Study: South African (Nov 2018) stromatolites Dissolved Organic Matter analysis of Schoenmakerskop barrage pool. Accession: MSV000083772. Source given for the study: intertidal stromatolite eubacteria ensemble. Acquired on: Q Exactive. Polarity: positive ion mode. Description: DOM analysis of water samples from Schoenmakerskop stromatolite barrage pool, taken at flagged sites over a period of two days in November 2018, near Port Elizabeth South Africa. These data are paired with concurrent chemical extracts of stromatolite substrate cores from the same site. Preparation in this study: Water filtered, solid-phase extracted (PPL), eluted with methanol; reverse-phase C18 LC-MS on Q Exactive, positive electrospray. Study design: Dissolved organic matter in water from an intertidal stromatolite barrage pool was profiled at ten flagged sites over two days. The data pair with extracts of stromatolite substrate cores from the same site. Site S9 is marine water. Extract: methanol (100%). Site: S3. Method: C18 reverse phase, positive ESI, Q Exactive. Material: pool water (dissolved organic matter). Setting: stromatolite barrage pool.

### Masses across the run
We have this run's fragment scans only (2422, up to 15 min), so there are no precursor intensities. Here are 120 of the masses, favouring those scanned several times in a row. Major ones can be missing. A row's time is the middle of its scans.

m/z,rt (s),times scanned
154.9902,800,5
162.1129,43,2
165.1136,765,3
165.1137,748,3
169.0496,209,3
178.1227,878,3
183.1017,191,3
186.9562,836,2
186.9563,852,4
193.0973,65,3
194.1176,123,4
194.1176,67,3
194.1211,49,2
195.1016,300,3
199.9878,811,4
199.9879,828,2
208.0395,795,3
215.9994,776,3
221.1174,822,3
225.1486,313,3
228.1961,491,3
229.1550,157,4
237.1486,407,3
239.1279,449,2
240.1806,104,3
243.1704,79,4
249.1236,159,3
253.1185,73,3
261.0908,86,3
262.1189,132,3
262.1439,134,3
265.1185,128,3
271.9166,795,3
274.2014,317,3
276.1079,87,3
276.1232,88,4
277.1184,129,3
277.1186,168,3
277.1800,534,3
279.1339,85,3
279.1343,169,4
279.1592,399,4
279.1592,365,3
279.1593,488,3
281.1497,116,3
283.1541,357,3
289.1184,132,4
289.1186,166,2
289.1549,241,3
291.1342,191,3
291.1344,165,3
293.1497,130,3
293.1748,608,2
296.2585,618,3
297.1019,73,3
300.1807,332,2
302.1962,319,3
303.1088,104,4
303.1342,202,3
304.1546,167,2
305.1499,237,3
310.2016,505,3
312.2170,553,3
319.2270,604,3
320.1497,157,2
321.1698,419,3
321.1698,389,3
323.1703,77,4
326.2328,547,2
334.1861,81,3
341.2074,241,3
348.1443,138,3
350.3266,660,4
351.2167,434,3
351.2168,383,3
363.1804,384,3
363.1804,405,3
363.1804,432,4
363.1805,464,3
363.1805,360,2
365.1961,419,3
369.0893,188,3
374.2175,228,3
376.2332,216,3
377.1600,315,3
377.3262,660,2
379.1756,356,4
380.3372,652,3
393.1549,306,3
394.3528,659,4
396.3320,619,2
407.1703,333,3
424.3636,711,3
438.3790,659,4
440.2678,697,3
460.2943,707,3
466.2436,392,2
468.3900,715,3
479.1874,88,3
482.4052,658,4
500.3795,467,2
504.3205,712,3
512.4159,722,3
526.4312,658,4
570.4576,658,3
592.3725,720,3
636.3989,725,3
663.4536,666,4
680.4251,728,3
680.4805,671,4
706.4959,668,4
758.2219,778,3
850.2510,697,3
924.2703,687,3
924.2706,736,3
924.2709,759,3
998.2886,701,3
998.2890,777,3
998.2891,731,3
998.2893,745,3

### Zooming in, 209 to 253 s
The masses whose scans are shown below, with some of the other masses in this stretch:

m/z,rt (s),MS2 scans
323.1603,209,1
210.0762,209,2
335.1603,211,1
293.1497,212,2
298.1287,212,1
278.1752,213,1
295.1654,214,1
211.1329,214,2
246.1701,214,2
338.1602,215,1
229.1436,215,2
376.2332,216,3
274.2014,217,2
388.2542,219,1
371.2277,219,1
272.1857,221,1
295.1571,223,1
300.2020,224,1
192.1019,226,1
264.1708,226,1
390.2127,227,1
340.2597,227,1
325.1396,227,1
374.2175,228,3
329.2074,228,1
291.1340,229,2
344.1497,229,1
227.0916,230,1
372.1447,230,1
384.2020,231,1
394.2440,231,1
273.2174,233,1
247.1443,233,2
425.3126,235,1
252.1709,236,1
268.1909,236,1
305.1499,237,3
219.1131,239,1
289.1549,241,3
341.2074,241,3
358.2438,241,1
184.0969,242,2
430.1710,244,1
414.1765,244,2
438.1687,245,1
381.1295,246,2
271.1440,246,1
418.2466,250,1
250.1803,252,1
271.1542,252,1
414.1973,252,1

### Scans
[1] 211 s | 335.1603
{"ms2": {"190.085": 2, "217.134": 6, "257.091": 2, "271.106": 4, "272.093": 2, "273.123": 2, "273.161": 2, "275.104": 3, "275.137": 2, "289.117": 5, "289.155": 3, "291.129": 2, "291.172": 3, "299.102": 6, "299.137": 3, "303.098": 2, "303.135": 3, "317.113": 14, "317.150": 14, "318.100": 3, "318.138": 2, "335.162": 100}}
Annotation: Ion formula probably C17H23N2O5+. A better scan would help confirm this.

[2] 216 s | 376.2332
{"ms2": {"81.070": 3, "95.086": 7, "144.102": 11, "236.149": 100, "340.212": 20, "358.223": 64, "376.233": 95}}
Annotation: A weak lead: LDGTS 8:1;O, C18H33NO7, [M+H]+. Confidence 0.66.
Peaks: 376.233 C18H34NO7+ (precursor); 358.223 C18H32NO6+ (H2O lost); 340.212 C18H30NO5+ (2 H2O lost); 236.149 C10H22NO5+; 144.102 C7H14NO2+; 95.086 C7H11+

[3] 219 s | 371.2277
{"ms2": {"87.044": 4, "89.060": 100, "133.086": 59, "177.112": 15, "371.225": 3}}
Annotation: C16H34O9, seen as [M+H]+; assigned to Octaethylene glycol, OCCOCCOCCOCCOCCOCCOCCOCCO. Confidence 0.92. Likely class: Organooxygen compounds.
Structure candidates for C16H34O9 [M+H]+, most likely first: Octaethylene glycol, OCCOCCOCCOCCOCCOCCOCCOCCO (92%); other (8%)
Peaks: 371.225 C16H35O9+ (precursor); 177.112 C8H17O4+; 133.086 C6H13O3+; 89.060 C4H9O2+; 87.044 C4H7O2+

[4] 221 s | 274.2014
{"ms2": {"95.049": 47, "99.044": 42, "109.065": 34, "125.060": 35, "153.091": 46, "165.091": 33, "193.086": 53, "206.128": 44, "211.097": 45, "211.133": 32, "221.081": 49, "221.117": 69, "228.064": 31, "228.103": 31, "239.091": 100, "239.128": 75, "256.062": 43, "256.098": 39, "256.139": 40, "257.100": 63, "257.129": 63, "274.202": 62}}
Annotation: Ion formula probably C14H28NO4+. A better scan would help confirm this.

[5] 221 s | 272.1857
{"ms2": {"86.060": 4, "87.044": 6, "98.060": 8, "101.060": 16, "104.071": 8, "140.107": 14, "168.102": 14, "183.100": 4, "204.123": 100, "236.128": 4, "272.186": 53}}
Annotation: Ion formula probably C14H26NO4+. Confidence 0.80.
Peaks: 272.186 C14H26NO4+ (precursor); 204.123 C9H18NO4+ (C5H8 lost); 168.102 C9H14NO2+; 140.107 C8H14NO+; 104.071 C4H10NO2+; 101.060 C5H9O2+; 98.060 C5H8NO+; 87.044 C4H7O2+; 86.060 C4H8NO+

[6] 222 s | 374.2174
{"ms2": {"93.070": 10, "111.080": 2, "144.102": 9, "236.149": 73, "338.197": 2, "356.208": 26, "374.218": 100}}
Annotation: A weak lead: LDGTS 8:2;O, C18H31NO7, [M+H]+. Confidence 0.54.
Peaks: 374.218 C18H32NO7+ (precursor); 356.208 C18H30NO6+ (H2O lost); 236.149 C10H22NO5+; 144.102 C7H14NO2+; 93.070 C7H9+

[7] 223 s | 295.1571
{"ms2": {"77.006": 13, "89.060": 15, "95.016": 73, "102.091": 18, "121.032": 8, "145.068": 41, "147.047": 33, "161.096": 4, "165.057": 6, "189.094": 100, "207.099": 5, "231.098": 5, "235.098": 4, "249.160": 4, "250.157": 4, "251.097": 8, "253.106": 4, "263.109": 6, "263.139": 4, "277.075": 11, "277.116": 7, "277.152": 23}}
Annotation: By mass alone: 102.091 C5H12NO+, 89.060 C4H9O2+. No formula scored well. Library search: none.

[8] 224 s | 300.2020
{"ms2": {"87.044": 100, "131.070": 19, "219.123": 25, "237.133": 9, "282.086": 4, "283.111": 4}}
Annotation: [M+NH4]+ of C12H26O7; best candidate, uncertain: Hexaethylene glycol, OCCOCCOCCOCCOCCOCCO. Confidence 0.53.
Structure candidates for C12H26O7 [M+NH4]+, most likely first: Hexaethylene glycol, OCCOCCOCCOCCOCCOCCO (53%); other (47%)
Peaks: 237.133 C10H21O6+; 219.123 C10H19O5+; 131.070 C6H11O3+; 87.044 C4H7O2+

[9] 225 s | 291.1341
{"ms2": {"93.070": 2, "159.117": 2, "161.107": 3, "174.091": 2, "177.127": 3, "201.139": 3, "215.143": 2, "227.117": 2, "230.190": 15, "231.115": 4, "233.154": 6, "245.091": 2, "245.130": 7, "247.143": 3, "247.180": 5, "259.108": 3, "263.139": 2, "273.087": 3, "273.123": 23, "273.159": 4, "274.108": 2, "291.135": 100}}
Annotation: The ion is C15H19N2O4+.

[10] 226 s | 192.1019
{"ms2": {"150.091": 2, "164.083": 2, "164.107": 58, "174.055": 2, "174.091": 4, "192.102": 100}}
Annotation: The ion is C11H14NO2+. Confidence 0.99.
Peaks: 192.102 C11H14NO2+ (precursor); 174.091 C11H12NO+ (H2O lost); 164.107 C10H14NO+ (CO lost)

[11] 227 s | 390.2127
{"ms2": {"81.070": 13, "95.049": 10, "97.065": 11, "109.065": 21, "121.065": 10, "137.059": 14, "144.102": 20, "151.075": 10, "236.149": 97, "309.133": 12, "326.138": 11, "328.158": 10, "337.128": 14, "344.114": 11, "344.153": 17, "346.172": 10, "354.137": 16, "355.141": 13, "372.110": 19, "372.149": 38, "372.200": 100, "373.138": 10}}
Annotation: Ion formula probably C18H32NO8+. A better scan would help confirm this.

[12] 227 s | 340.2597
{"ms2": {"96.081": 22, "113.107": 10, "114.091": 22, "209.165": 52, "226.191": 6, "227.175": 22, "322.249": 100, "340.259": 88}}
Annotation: Likely O=C1CCCCCNC(=O)CCCCCNC(=O)CCCCCN1 (C18H33N3O3, [M+H]+). Confidence 0.75.
Structure candidates for C18H33N3O3 [M+H]+, most likely first: O=C1CCCCCNC(=O)CCCCCNC(=O)CCCCCN1 (75%); other (25%)
Peaks: 340.259 C18H34N3O3+ (precursor); 322.249 C18H32N3O2+ (H2O lost); 227.175 C12H23N2O2+; 226.191 C12H24N3O+; 209.165 C12H21N2O+; 114.091 C6H12NO+; 113.107 C6H13N2+; 96.081 C6H10N+

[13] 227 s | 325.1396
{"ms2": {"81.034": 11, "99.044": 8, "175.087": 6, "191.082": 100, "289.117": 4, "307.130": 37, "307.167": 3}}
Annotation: Likely Quinoxalinedione + 2Methyl +, Cc1cc2[nH]c(=O)c(=O)n(CC(O)C(O)C(O)CO)c2cc1C (C15H20N2O6, [M+H]+). Confidence 0.82. Likely class: Diazanaphthalenes.
Structure candidates for C15H20N2O6 [M+H]+, most likely first: Quinoxalinedione + 2Methyl +, Cc1cc2[nH]c(=O)c(=O)n(CC(O)C(O)C(O)CO)c2cc1C (82%); other (18%)
Peaks: 191.082 C10H11N2O2+; 175.087 C10H11N2O+; 99.044 C5H7O2+; 81.034 C5H5O+

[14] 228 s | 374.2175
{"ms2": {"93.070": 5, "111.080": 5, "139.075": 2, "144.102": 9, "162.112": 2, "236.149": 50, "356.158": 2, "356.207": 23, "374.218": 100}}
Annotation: A weak lead: LDGTS 8:2;O, C18H31NO7, [M+H]+. Confidence 0.54.
Peaks: 374.218 C18H32NO7+ (precursor); 356.207 C18H30NO6+ (H2O lost); 236.149 C10H22NO5+; 144.102 C7H14NO2+; 139.075 C8H11O2+; 111.080 C7H11O+; 93.070 C7H9+

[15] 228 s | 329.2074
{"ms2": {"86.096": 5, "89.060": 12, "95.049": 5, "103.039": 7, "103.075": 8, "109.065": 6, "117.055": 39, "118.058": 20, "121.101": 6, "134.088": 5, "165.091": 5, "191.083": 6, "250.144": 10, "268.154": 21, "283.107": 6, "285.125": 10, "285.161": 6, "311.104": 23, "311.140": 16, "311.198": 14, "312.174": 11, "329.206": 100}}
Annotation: Ion formula probably C16H29N2O5+. Another ion of the same compound would help confirm this. Confidence 0.66.
Peaks: 329.206 C16H29N2O5+ (precursor); 268.154 C14H22NO4+ (C2H7NO lost); 250.144 C14H20NO3+; 165.091 C10H13O2+; 117.055 C5H9O3+; 109.065 C7H9O+; 103.075 C5H11O2+; 103.039 C4H7O3+; 95.049 C6H7O+; 89.060 C4H9O2+; 86.096 C5H12N+

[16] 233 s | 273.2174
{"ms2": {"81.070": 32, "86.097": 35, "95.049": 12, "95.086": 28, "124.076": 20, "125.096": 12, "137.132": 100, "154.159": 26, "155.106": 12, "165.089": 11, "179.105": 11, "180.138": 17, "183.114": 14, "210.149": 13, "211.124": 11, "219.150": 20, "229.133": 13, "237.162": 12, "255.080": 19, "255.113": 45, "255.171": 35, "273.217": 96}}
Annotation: Ion formula probably C14H29N2O3+. A better scan would help confirm this. Confidence 0.72.
Peaks: 273.217 C14H29N2O3+ (precursor); 210.149 C12H20NO2+; 180.138 C11H18NO+; 155.106 C9H15O2+; 154.159 C10H20N+; 137.132 C10H17+; 125.096 C8H13O+; 124.076 C7H10NO+; 95.086 C7H11+; 95.049 C6H7O+; 86.097 C5H12N+; 81.070 C6H9+

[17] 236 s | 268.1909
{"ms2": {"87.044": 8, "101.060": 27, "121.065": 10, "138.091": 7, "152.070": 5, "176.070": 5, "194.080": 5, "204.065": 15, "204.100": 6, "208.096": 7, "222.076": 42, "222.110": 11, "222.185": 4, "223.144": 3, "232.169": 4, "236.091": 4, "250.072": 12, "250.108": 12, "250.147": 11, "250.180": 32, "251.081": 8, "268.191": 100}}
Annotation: Ion C15H26NO3+, likely [M+H]+ of C15H25NO3; structure open.

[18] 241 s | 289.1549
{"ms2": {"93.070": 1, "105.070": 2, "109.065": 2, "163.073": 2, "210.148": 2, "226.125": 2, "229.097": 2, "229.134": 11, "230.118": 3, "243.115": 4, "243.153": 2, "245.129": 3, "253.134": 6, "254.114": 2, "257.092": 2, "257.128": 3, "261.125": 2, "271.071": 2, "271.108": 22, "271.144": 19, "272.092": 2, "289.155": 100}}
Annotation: Ion formula probably C16H21N2O3+. Confidence 0.61.
Peaks: 289.155 C16H21N2O3+ (precursor); 271.144 C16H19N2O2+ (H2O lost); 257.128 C15H17N2O2+ (CH4O lost); 253.134 C16H17N2O+ (2 H2O lost); 245.129 C14H17N2O2+ (C2H4O lost); 230.118 C14H16NO2+ (C2H5NO lost); 229.134 C14H17N2O+ (C2H4O2 lost); 229.097 C13H13N2O2+ (C3H8O lost); 109.065 C7H9O+; 105.070 C8H9+; 93.070 C7H9+

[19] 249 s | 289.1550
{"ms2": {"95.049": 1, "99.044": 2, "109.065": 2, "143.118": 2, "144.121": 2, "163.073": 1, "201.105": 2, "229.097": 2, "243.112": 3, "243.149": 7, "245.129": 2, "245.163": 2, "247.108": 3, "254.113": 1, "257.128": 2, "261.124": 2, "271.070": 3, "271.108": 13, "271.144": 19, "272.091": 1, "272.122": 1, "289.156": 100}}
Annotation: Ion formula probably C16H21N2O3+. Confidence 0.82.
Peaks: 289.156 C16H21N2O3+ (precursor); 271.144 C16H19N2O2+ (H2O lost); 261.124 C14H17N2O3+ (C2H4 lost); 257.128 C15H17N2O2+ (CH4O lost); 247.108 C13H15N2O3+ (C3H6 lost); 245.129 C14H17N2O2+ (C2H4O lost); 243.149 C15H19N2O+ (CH2O2 lost); 243.112 C14H15N2O2+ (C2H6O lost); 229.097 C13H13N2O2+ (C3H8O lost); 143.118 C7H15N2O+; 109.065 C7H9O+; 99.044 C5H7O2+; 95.049 C6H7O+

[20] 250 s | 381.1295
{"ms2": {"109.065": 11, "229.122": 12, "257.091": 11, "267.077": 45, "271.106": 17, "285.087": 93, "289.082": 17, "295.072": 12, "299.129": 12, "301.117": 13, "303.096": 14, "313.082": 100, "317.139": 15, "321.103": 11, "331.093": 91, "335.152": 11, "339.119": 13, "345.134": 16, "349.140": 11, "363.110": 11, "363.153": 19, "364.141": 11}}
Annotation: Ion C17H21N2O8+, likely [M+H]+ of C17H20N2O8; structure open. Confidence 0.86.
Peaks: 339.119 C15H19N2O7+ (C2H2O lost); 331.093 C16H15N2O6+; 313.082 C16H13N2O5+; 295.072 C16H11N2O4+; 289.082 C14H13N2O5+ (C3H8O3 lost); 285.087 C15H13N2O4+; 267.077 C15H11N2O3+; 229.122 C15H17O2+; 109.065 C7H9O+

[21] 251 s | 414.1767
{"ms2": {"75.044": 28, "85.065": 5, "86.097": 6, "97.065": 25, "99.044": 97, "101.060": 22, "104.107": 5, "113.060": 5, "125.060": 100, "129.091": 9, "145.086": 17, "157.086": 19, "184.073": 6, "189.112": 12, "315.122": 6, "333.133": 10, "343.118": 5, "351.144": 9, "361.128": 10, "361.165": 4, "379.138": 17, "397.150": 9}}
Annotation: Ion C19H28NO9+, likely [M+NH4]+ of C19H24O9; structure open. A better scan would help confirm this. Confidence 0.73.
Peaks: 397.150 C19H25O9+ (NH3 lost); 379.138 C19H23O8+ (H2O + NH3 lost); 361.128 C19H21O7+ (2 H2O + NH3 lost); 351.144 C18H23O7+ (CH5NO2 lost); 343.118 C19H19O6+; 333.133 C18H21O6+; 315.122 C18H19O5+; 189.112 C9H17O4+; 157.086 C8H13O3+; 145.086 C7H13O3+; 129.091 C7H13O2+; 125.060 C7H9O2+; 113.060 C6H9O2+; 101.060 C5H9O2+; 99.044 C5H7O2+; 97.065 C6H9O+; 85.065 C5H9O+; 75.044 C3H7O2+

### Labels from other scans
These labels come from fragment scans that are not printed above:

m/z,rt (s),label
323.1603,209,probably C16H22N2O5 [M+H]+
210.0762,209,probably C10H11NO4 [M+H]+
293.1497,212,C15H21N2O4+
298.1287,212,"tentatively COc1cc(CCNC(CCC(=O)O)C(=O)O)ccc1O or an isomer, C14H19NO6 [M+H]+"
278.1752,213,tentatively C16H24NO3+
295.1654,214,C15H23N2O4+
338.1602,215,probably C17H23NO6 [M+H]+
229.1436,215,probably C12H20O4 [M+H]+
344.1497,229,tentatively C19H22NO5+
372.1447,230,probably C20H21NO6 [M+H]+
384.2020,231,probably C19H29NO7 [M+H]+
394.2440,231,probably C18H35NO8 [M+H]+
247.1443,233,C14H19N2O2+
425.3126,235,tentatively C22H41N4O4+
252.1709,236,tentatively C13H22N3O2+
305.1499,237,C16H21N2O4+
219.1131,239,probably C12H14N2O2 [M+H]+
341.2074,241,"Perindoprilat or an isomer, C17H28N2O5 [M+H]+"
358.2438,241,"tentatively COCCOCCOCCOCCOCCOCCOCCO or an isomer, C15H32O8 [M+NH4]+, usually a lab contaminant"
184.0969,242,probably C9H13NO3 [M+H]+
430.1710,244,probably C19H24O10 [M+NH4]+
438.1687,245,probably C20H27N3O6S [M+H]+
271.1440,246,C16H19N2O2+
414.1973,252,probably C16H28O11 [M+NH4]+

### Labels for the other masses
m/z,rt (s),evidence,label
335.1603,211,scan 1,tentatively C17H23N2O5+
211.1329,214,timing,probably [M+H-H2O]+ of the molecule that gives 229.1436 (C12H20O4)
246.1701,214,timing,probably [M+NH4]+ of the molecule that gives 229.1436 (C12H20O4)
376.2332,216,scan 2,"tentatively LDGTS 8:1;O, C18H33NO7 [M+H]+"
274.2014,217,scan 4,tentatively C14H28NO4+
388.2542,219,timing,"probably [M+NH4]+ of the molecule that gives 371.2277 (Octaethylene glycol), usually a lab contaminant"
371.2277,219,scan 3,"Octaethylene glycol, C16H34O9 [M+H]+, usually a lab contaminant"
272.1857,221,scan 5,tentatively C14H26NO4+
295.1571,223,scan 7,no label
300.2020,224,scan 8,"tentatively Hexaethylene glycol, C12H26O7 [M+NH4]+, usually a lab contaminant"
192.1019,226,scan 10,C11H14NO2+
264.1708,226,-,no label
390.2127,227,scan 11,tentatively C18H32NO8+
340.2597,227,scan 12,"likely O=C1CCCCCNC(=O)CCCCCNC(=O)CCCCCN1, C18H33N3O3 [M+H]+, usually a lab contaminant"
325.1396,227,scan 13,"likely Quinoxalinedione + 2Methyl +, C15H20N2O6 [M+H]+"
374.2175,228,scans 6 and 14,"tentatively LDGTS 8:2;O, C18H31NO7 [M+H]+"
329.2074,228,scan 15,tentatively C16H29N2O5+
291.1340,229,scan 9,probably C15H19N2O4+
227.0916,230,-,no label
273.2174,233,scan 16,tentatively C14H29N2O3+
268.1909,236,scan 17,probably C15H25NO3 [M+H]+
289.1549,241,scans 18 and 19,tentatively C16H21N2O3+
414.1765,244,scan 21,probably C19H24O9 [M+NH4]+
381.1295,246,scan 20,probably C17H20N2O8 [M+H]+
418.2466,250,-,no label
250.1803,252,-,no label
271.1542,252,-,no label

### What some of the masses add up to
- At 215 s, 3 masses probably come from one molecule, C12H20O4: 229.1436 [M+H]+, 246.1701 [M+NH4]+ and 211.1329 [M+H-H2O]+.
- At 219 s, 2 masses probably come from one molecule, Octaethylene glycol (C16H34O9), usually a lab contaminant: 371.2277 [M+H]+ and 388.2542 [M+NH4]+.